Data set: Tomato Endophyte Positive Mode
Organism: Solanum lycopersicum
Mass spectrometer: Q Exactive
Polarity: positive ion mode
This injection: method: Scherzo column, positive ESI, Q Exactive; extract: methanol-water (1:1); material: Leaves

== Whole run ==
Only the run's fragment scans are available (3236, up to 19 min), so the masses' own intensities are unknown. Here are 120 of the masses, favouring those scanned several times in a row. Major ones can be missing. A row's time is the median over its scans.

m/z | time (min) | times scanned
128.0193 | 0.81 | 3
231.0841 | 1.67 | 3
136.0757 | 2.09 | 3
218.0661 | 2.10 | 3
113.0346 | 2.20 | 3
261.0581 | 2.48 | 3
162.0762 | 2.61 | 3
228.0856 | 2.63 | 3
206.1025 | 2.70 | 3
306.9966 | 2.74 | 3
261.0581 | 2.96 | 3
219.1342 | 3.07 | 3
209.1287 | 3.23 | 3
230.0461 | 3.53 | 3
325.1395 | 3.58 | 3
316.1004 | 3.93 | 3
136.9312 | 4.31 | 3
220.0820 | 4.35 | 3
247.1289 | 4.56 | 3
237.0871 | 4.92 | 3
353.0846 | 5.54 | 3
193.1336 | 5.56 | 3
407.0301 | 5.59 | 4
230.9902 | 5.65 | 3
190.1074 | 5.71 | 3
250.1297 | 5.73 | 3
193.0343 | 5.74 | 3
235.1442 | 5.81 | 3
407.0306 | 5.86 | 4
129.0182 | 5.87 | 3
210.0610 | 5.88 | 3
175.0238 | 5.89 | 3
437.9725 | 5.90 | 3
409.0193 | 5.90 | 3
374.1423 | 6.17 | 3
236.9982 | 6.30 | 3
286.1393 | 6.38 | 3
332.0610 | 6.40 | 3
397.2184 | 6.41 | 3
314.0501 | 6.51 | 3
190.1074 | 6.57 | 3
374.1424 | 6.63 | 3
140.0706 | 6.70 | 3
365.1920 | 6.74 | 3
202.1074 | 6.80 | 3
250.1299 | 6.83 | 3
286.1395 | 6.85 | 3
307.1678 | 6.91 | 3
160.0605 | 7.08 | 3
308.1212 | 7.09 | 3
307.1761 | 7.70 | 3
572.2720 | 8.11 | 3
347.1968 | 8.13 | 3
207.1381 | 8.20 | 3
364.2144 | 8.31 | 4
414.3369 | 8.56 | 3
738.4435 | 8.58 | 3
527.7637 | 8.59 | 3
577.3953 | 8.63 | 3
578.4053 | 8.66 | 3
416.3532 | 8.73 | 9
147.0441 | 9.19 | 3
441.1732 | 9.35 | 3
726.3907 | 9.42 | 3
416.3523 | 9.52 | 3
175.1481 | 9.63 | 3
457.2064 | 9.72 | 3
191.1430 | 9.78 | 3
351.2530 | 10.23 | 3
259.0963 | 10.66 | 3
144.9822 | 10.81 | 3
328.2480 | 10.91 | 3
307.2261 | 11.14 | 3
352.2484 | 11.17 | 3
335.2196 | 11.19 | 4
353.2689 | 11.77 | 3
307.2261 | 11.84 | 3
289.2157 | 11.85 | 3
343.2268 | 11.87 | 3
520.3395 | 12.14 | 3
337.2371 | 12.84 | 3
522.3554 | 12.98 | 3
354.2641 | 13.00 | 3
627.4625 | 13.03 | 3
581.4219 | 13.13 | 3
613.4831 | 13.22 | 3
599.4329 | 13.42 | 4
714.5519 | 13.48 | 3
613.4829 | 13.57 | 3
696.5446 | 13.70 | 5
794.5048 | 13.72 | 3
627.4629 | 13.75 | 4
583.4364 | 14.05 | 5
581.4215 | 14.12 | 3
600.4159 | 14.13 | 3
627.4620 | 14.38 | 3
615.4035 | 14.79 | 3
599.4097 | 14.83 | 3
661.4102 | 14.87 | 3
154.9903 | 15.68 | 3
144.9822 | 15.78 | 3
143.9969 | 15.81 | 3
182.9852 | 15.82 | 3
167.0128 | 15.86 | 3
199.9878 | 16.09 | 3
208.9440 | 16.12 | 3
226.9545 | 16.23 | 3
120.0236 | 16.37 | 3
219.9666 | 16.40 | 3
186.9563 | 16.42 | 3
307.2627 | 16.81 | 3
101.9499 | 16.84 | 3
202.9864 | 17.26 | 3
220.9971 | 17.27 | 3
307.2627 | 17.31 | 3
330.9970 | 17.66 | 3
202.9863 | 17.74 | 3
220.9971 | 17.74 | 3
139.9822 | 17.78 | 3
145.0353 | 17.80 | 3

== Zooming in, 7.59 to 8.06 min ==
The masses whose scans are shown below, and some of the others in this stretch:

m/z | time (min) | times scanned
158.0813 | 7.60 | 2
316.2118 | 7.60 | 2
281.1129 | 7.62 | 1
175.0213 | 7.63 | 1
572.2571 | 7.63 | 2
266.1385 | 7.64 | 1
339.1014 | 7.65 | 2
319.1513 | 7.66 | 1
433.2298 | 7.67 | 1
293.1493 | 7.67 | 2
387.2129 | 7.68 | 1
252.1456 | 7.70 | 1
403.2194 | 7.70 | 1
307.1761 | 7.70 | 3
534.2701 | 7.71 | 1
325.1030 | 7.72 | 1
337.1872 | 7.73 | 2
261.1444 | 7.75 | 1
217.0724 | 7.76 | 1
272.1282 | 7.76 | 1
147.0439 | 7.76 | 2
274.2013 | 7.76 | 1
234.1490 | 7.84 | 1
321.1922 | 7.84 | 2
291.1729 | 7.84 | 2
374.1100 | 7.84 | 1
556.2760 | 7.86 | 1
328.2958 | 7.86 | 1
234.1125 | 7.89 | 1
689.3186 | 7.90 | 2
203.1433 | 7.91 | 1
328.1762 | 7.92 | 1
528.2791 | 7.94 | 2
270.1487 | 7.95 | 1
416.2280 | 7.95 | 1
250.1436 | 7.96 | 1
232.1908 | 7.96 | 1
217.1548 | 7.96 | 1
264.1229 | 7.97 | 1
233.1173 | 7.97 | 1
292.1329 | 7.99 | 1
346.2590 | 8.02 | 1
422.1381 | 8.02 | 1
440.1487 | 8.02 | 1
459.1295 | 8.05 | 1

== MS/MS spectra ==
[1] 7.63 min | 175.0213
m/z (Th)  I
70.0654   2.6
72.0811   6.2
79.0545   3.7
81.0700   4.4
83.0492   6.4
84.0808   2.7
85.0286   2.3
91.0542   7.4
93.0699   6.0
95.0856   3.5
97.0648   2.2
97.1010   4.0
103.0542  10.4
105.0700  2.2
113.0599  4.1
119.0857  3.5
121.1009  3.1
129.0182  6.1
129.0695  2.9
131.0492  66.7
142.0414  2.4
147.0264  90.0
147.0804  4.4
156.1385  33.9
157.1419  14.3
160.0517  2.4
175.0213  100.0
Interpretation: Composition C10H7OS+; not identified further. Estimated probability 0.95.
Fragment ions: 103.0542 C8H7+ loss of C2OS; 131.0492 C9H7O+ loss of CS; 147.0264 C9H7S+ loss of CO; 175.0213 precursor

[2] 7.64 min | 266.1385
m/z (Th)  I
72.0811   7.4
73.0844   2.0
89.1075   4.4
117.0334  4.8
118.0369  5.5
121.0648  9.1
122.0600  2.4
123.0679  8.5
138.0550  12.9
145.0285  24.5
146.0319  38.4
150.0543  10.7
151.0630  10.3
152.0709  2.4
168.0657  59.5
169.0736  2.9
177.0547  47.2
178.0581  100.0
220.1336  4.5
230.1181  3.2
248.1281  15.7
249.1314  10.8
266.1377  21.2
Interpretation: Composition C14H20NO4+; not identified further. Estimated probability 0.97.
Fragment ions: 72.0811 C4H10N+; 117.0334 C8H5O+; 121.0648 C8H9O+; 138.0550 C7H8NO2+; 145.0285 C9H5O2+; 150.0543 C8H8NO2+; 151.0630 C8H9NO2+•; 168.0657 C8H10NO3+ loss of C6H10O; 177.0547 C10H9O3+ loss of C4H11NO; 220.1336 C13H18NO2+ loss of CH2O2; 248.1281 C14H18NO3+ loss of H2O; 266.1377 precursor

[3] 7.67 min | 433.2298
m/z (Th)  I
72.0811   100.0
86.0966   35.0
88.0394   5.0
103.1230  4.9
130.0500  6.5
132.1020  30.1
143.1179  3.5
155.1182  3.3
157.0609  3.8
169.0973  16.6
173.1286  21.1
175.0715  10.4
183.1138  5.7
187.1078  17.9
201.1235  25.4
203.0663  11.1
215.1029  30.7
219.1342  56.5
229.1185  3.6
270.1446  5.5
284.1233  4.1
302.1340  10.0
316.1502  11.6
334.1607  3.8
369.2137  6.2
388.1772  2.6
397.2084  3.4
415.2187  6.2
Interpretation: C18H33N4O8+; most likely C18H32N4O8 as [M+H]+. No structure assigned. Estimated probability 1.00. Class: Polypeptides.
Fragment ions: 72.0811 C4H10N+; 86.0966 C5H12N+; 88.0394 C3H6NO2+; 103.1230 C5H15N2+; 130.0500 C5H8NO3+; 132.1020 C6H14NO2+; 169.0973 C8H13N2O2+; 173.1286 C8H17N2O2+; 175.0715 C6H11N2O4+; 183.1138 C9H15N2O2+; 187.1078 C8H15N2O3+; 201.1235 C9H17N2O3+; 203.0663 C7H11N2O5+; 215.1029 C9H15N2O4+; 219.1342 C9H19N2O4+; 270.1446 C12H20N3O4+; 284.1233 C12H18N3O5+; 302.1340 C12H20N3O6+; 316.1502 C13H22N3O6+; 369.2137 C17H29N4O5+ loss of CH2O2 + H2O; 415.2187 C18H31N4O7+ loss of H2O
Chance of each structure for C18H32N4O8 [M+H]+: CC(C)CC(NC(=O)C(CO)NC(=O)C(CC(=O)O)NC(=O)C(N)C(C)C)C(=O)O (in silico) 8%; CCC(C)C(NC(=O)C(CO)NC(=O)C(CC(=O)O)NC(=O)C(N)C(C)C)C(=O)O (in silico) 4%; other 88%

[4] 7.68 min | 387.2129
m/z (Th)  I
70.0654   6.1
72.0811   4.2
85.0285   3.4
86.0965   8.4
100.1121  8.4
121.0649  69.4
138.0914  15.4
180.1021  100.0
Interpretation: C18H31N2O7+; most likely C18H27NO7 as [M+NH4]+. No structure assigned. Estimated probability 0.73.
Fragment ions: 70.0654 C4H8N+; 72.0811 C4H10N+; 86.0965 C5H12N+; 100.1121 C6H14N+; 121.0649 C8H9O+; 138.0914 C8H12NO+; 180.1021 C10H14NO2+

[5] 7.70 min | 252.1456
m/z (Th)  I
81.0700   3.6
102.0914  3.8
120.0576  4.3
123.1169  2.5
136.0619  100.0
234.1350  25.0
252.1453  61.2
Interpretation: C11H18N5O2+; most likely C11H17N5O2 as [M+H]+. No structure assigned. Estimated probability 0.87. Class: Imidazopyrimidines.
Fragment ions: 136.0619 C5H6N5+; 234.1350 C11H16N5O+ loss of H2O; 252.1453 precursor

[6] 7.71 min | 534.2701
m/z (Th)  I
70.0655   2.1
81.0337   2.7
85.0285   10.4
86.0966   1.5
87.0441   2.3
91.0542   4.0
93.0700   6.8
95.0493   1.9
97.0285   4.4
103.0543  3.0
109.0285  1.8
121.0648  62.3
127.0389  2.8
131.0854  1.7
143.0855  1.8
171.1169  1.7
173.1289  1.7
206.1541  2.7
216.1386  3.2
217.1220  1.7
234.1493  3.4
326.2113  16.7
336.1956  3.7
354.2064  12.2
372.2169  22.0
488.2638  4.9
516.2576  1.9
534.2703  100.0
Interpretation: C28H40NO9+; most likely C28H39NO9 as [M+H]+. No structure assigned. Estimated probability 0.92.
Fragment ions: 81.0337 C5H5O+; 85.0285 C4H5O2+; 91.0542 C7H7+; 93.0700 C7H9+; 97.0285 C5H5O2+; 103.0543 C8H7+; 121.0648 C8H9O+; 127.0389 C6H7O3+; 206.1541 C13H20NO+; 216.1386 C14H18NO+; 234.1493 C14H20NO2+; 326.2113 C21H28NO2+; 336.1956 C22H26NO2+; 354.2064 C22H28NO3+; 372.2169 C22H30NO4+; 488.2638 C27H38NO7+ loss of CH2O2; 534.2703 precursor

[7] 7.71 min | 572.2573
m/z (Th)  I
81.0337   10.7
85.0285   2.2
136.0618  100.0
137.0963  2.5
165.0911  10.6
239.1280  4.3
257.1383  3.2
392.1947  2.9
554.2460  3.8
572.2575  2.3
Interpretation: Candidate ion formulas, none certain: C31H32F2N7O2+, score 0.83; C24H38N5O11+, score 0.17. If right, neutral C31H31F2N7O2, [M+H]+. If C31H32F2N7O2+: assigned ions: 165.0911 C10H13O2+, 136.0618 C5H6N5+, 81.0337 C5H5O+. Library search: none.

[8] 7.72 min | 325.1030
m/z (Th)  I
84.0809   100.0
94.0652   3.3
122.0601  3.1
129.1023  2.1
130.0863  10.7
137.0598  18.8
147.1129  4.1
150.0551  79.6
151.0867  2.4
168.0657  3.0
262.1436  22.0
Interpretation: Candidate ion formulas, none certain: C14H17N2O7+, score 0.72. If right, neutral C14H16N2O7, [M+H]+. If C14H17N2O7+: assigned product ions: 150.0551 C8H8NO2+, 137.0598 C8H9O2+, 130.0863 C6H12NO2+, 84.0809 C5H10N+. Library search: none.

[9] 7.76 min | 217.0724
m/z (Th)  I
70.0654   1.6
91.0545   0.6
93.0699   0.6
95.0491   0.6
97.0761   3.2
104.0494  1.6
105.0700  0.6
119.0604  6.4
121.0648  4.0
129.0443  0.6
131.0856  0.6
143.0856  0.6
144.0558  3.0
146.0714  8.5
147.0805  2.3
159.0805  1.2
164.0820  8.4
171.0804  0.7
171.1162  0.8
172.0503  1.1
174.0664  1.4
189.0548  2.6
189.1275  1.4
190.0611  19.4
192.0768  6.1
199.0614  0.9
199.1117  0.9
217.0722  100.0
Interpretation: C10H9N4O2+; most likely C10H8N4O2 as [M+H]+. No structure assigned. Estimated probability 0.93. Class: Pteridines and derivatives.
Fragment ions: 104.0494 C7H6N+; 119.0604 C7H7N2+ loss of C3H2N2O2; 121.0648 C8H9O+ loss of C2N4O; 144.0558 C8H6N3+ loss of C2H3NO2; 146.0714 C8H8N3+ loss of C2HNO2; 172.0503 C9H6N3O+ loss of CH3NO; 174.0664 C9H8N3O+ loss of HNCO; 190.0611 C9H8N3O2+ loss of HCN; 199.0614 C10H7N4O+ loss of H2O; 217.0722 precursor

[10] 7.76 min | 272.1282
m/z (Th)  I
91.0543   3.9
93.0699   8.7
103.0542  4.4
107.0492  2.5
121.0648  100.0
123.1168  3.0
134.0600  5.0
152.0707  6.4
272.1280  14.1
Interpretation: Level 3: related to FA 8:3 amide of tyramine, with +O -H2 (+13.9793 Da). Formula C16H17NO3, [M+H]+. Likely change: CH2 oxidized to a carbonyl.
Fragment ions: 91.0543 C7H7+; 93.0699 C7H9+; 103.0542 C8H7+; 107.0492 C7H7O+; 121.0648 C8H9O+; 134.0600 C8H8NO+; 152.0707 C8H10NO2+; 272.1280 precursor

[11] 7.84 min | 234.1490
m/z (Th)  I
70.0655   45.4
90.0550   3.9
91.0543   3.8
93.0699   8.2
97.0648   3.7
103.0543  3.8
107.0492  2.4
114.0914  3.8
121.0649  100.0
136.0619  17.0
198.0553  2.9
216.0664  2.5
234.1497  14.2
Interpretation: Composition C14H20NO2+; not identified further. Estimated probability 1.00.
Fragment ions: 70.0655 C4H8N+; 93.0699 C7H9+; 121.0649 C8H9O+; 234.1497 precursor

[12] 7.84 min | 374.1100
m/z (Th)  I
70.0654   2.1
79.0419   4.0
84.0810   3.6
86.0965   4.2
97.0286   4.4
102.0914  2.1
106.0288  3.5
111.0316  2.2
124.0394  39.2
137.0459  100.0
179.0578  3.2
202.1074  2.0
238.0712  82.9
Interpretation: C16H16N5O6+; most likely C16H15N5O6 as [M+H]+. No structure assigned. Estimated probability 0.92. Class: Purine nucleosides.
Fragment ions: 97.0286 C5H5O2+; 124.0394 C6H6NO2+; 137.0459 C5H5N4O+; 238.0712 C11H12NO5+
Chance of each structure for C16H15N5O6 [M+H]+: O=C(OCC1OC(n2cnc3c(=O)[nH]cnc32)C(O)C1O)c1ccncc1 (in silico) 17%; other 83%

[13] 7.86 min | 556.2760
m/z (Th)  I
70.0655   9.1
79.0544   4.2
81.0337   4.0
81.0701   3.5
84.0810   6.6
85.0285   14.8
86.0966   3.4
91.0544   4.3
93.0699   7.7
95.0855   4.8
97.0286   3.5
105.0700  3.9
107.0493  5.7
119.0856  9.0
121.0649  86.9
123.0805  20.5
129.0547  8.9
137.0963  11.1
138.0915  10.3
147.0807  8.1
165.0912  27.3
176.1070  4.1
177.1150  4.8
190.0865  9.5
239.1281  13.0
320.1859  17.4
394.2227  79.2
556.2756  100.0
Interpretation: Losses from the precursor: C6H10O5 to 394.2227. Candidate ion formulas, none certain: C27H42NO11+, score 0.84. If C27H42NO11+: assigned ions: 394.2227 C21H32NO6+, 320.1859 C18H26NO4+, 239.1281 C13H19O4+, 190.0865 C11H12NO2+, 176.1070 C11H14NO+, 165.0912 C10H13O2+, 147.0807 C10H11O+, 138.0915 C8H12NO+, 137.0963 C9H13O+, 129.0547 C6H9O3+, 123.0805 C8H11O+, 121.0649 C8H9O+, 119.0856 C9H11+, 107.0493 C7H7O+, 105.0700 C8H9+, 97.0286 C5H5O2+, 95.0855 C7H11+, 93.0699 C7H9+, 91.0544 C7H7+, 85.0285 C4H5O2+, 84.0810 C5H10N+, 81.0701 C6H9+, 81.0337 C5H5O+, 79.0544 C6H7+, 70.0655 C4H8N+. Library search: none.

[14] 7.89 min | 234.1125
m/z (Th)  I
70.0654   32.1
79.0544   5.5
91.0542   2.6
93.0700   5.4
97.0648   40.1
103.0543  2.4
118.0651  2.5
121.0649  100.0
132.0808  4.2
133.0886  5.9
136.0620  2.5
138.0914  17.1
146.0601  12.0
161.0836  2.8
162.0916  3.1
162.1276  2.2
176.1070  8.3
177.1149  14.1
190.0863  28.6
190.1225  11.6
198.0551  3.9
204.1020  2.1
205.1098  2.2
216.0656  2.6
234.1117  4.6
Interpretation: Composition C13H16NO3+; not identified further. Estimated probability 0.98.
Fragment ions: 70.0654 C4H8N+; 79.0544 C6H7+; 93.0700 C7H9+; 97.0648 C6H9O+; 121.0649 C8H9O+; 132.0808 C9H10N+; 138.0914 C8H12NO+ loss of C5H4O2; 146.0601 C9H8NO+ loss of C4H8O2; 176.1070 C11H14NO+ loss of C2H2O2; 190.0863 C11H12NO2+ loss of C2H4O; 190.1225 C12H16NO+ loss of CO2; 234.1117 precursor

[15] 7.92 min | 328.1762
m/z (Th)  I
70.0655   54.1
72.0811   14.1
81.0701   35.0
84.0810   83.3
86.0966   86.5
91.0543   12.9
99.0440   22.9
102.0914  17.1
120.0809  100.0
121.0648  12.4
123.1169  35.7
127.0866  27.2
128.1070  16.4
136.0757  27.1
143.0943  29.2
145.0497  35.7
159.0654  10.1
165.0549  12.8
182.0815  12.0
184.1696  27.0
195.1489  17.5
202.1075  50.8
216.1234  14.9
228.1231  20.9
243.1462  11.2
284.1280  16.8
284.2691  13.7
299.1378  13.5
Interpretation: Ion formula probably C16H26NO6+. This spectrum alone may not be enough to confirm it. Estimated probability 0.53.
Fragment ions: 70.0655 C4H8N+; 72.0811 C4H10N+; 81.0701 C6H9+; 84.0810 C5H10N+; 86.0966 C5H12N+; 91.0543 C7H7+; 99.0440 C5H7O2+; 102.0914 C5H12NO+; 120.0809 C8H10N+; 121.0648 C8H9O+; 123.1169 C9H15+; 128.1070 C7H14NO+; 136.0757 C8H10NO+; 145.0497 C6H9O4+; 159.0654 C7H11O4+; 165.0549 C9H9O3+; 182.0815 C9H12NO3+; 184.1696 C11H22NO+; 202.1075 C9H16NO4+; 216.1234 C10H18NO4+; 228.1231 C11H18NO4+; 299.1378 C14H21NO6+•

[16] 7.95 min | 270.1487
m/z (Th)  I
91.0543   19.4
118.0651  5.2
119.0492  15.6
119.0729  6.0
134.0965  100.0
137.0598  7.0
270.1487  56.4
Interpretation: Composition C17H20NO2+; not identified further. Estimated probability 0.99.
Fragment ions: 91.0543 C7H7+; 118.0651 C8H8N+; 119.0492 C8H7O+; 134.0965 C9H12N+; 137.0598 C8H9O2+; 270.1487 precursor

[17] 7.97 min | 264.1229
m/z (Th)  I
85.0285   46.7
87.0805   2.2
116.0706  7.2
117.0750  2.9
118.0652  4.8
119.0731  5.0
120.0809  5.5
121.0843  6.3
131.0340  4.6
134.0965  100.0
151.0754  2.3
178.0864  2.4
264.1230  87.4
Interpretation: Ion formula probably C14H18NO4+. Estimated probability 0.85.
Fragment ions: 85.0285 C4H5O2+; 116.0706 C5H10NO2+; 118.0652 C8H8N+; 120.0809 C8H10N+; 131.0340 C5H7O4+; 134.0965 C9H12N+; 264.1230 precursor

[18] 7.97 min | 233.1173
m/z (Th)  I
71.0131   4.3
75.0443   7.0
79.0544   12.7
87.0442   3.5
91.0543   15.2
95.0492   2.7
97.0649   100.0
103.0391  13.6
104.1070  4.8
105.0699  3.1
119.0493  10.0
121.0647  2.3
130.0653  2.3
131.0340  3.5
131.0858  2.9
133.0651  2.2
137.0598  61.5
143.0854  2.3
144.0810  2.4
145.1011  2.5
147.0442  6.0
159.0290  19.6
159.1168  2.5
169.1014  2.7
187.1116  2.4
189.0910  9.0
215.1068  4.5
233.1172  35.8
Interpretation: Composition C14H17O3+; not identified further. Estimated probability 0.99.
Fragment ions: 71.0131 C3H3O2+; 75.0443 C3H7O2+; 79.0544 C6H7+; 91.0543 C7H7+; 97.0649 C6H9O+; 103.0391 C4H7O3+; 119.0493 C8H7O+; 137.0598 C8H9O2+ loss of C6H8O; 147.0442 C9H7O2+ loss of C5H10O; 189.0910 C12H13O2+ loss of C2H4O; 215.1068 C14H15O2+ loss of H2O; 233.1172 precursor

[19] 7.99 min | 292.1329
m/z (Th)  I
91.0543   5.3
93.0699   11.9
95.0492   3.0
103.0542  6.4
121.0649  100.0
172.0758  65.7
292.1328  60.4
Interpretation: C19H18NO2+ fits the precursor's mass; [M+H]+ of C19H17NO2. Structure not assigned.
Fragment ions: 91.0543 C7H7+; 93.0699 C7H9+; 103.0542 C8H7+; 121.0649 C8H9O+; 172.0758 C11H10NO+; 292.1328 precursor

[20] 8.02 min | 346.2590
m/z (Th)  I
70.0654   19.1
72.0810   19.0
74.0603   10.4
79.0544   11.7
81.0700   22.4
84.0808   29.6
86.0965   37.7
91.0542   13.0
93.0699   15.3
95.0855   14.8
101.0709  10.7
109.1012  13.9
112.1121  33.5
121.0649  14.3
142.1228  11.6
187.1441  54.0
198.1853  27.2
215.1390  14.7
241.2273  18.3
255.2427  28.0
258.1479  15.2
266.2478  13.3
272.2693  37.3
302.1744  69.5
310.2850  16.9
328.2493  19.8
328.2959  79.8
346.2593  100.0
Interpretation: Losses from the precursor: H2O to 328.2493. Low-mass fragments fit 142.1228 C8H16NO+, 121.0649 C8H9O+, 112.1121 C7H14N+, 109.1012 C8H13+, 101.0709 C4H9N2O+, 95.0855 C7H11+, 93.0699 C7H9+, 91.0542 C7H7+, 86.0965 C5H12N+, 84.0808 C5H10N+, 81.0700 C6H9+, 79.0544 C6H7+, 74.0603 C3H8NO+, 72.0810 C4H10N+, 70.0654 C4H8N+. Commonly read as 91.0542 (benzyl or tropylium), 86.0965 (leucine or isoleucine immonium), 84.0808 (lysine or pipecolate immonium), though other structures fit. Formula: undetermined. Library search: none.

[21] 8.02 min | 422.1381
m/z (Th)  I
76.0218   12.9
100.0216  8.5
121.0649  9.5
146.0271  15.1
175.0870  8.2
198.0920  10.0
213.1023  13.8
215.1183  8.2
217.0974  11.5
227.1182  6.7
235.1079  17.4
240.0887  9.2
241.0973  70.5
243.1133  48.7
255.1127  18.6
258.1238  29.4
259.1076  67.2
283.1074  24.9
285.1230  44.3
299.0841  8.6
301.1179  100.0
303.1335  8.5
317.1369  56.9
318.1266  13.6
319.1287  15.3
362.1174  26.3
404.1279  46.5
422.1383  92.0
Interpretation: Composition C19H24N3O6S+; not identified further. Estimated probability 0.94.
Fragment ions: 76.0218 C2H6NS+; 100.0216 C4H6NS+; 121.0649 C8H9O+; 146.0271 C5H8NO2S+; 175.0870 C10H11N2O+; 198.0920 C13H12NO+; 213.1023 C13H13N2O+; 215.1183 C13H15N2O+; 217.0974 C12H13N2O2+; 227.1182 C14H15N2O+; 235.1079 C12H15N2O3+; 241.0973 C14H13N2O2+; 243.1133 C14H15N2O2+; 255.1127 C15H15N2O2+; 258.1238 C14H16N3O2+; 259.1076 C14H15N2O3+; 283.1074 C16H15N2O3+; 285.1230 C16H17N2O3+; 299.0841 C16H15N2O2S+; 301.1179 C16H17N2O4+; 303.1335 C16H19N2O4+; 317.1369 C16H19N3O4+•; 318.1266 C16H20N3O2S+; 319.1287 C16H19N2O5+; 362.1174 C17H20N3O4S+ loss of C2H4O2; 404.1279 C19H22N3O5S+ loss of H2O; 422.1383 precursor

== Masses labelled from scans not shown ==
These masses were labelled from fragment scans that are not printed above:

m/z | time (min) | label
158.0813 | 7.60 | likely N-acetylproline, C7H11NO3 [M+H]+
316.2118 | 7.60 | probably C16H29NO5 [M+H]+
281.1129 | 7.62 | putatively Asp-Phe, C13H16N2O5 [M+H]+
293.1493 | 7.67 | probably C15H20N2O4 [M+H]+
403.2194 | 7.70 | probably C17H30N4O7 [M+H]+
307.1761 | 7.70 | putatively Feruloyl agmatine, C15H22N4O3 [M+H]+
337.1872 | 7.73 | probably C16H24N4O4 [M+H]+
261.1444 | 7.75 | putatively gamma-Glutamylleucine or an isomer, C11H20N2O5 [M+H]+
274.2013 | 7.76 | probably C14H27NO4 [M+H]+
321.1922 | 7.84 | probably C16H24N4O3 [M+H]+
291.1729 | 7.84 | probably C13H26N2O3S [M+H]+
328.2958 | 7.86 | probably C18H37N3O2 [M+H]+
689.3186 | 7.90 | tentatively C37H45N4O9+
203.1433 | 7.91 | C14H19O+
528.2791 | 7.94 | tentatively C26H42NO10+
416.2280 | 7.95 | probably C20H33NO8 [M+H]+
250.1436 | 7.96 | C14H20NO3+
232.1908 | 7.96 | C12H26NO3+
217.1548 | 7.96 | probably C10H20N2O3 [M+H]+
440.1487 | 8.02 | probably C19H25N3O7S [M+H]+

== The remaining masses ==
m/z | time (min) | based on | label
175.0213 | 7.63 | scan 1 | C10H7OS+
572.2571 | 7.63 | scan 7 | unassigned
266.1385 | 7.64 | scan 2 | C14H20NO4+
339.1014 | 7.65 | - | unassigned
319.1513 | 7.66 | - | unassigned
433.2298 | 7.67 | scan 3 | probably C18H32N4O8 [M+H]+
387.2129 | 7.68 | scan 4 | probably C18H27NO7 [M+NH4]+
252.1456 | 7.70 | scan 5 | probably C11H17N5O2 [M+H]+
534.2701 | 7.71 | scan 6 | probably C28H39NO9 [M+H]+
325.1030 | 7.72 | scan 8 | unassigned
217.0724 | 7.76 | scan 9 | probably C10H8N4O2 [M+H]+
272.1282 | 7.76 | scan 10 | probably C16H17NO3 [M+H]+
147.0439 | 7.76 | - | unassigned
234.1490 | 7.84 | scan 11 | C14H20NO2+
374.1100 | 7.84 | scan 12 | probably C16H15N5O6 [M+H]+
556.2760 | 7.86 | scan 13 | unassigned
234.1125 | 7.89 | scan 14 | C13H16NO3+
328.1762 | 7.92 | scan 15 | tentatively C16H26NO6+
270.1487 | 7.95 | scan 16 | C17H20NO2+
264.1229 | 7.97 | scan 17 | tentatively C14H18NO4+
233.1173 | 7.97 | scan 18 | C14H17O3+
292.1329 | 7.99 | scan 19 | probably C19H17NO2 [M+H]+
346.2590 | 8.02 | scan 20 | unassigned
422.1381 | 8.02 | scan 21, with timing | probably [M+H-H2O]+ of the molecule that gives 440.1487 (C19H25N3O7S)
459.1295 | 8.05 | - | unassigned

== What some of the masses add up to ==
- At 8.02 min, 2 masses probably come from one molecule, C19H25N3O7S: 440.1487 [M+H]+ and 422.1381 [M+H-H2O]+.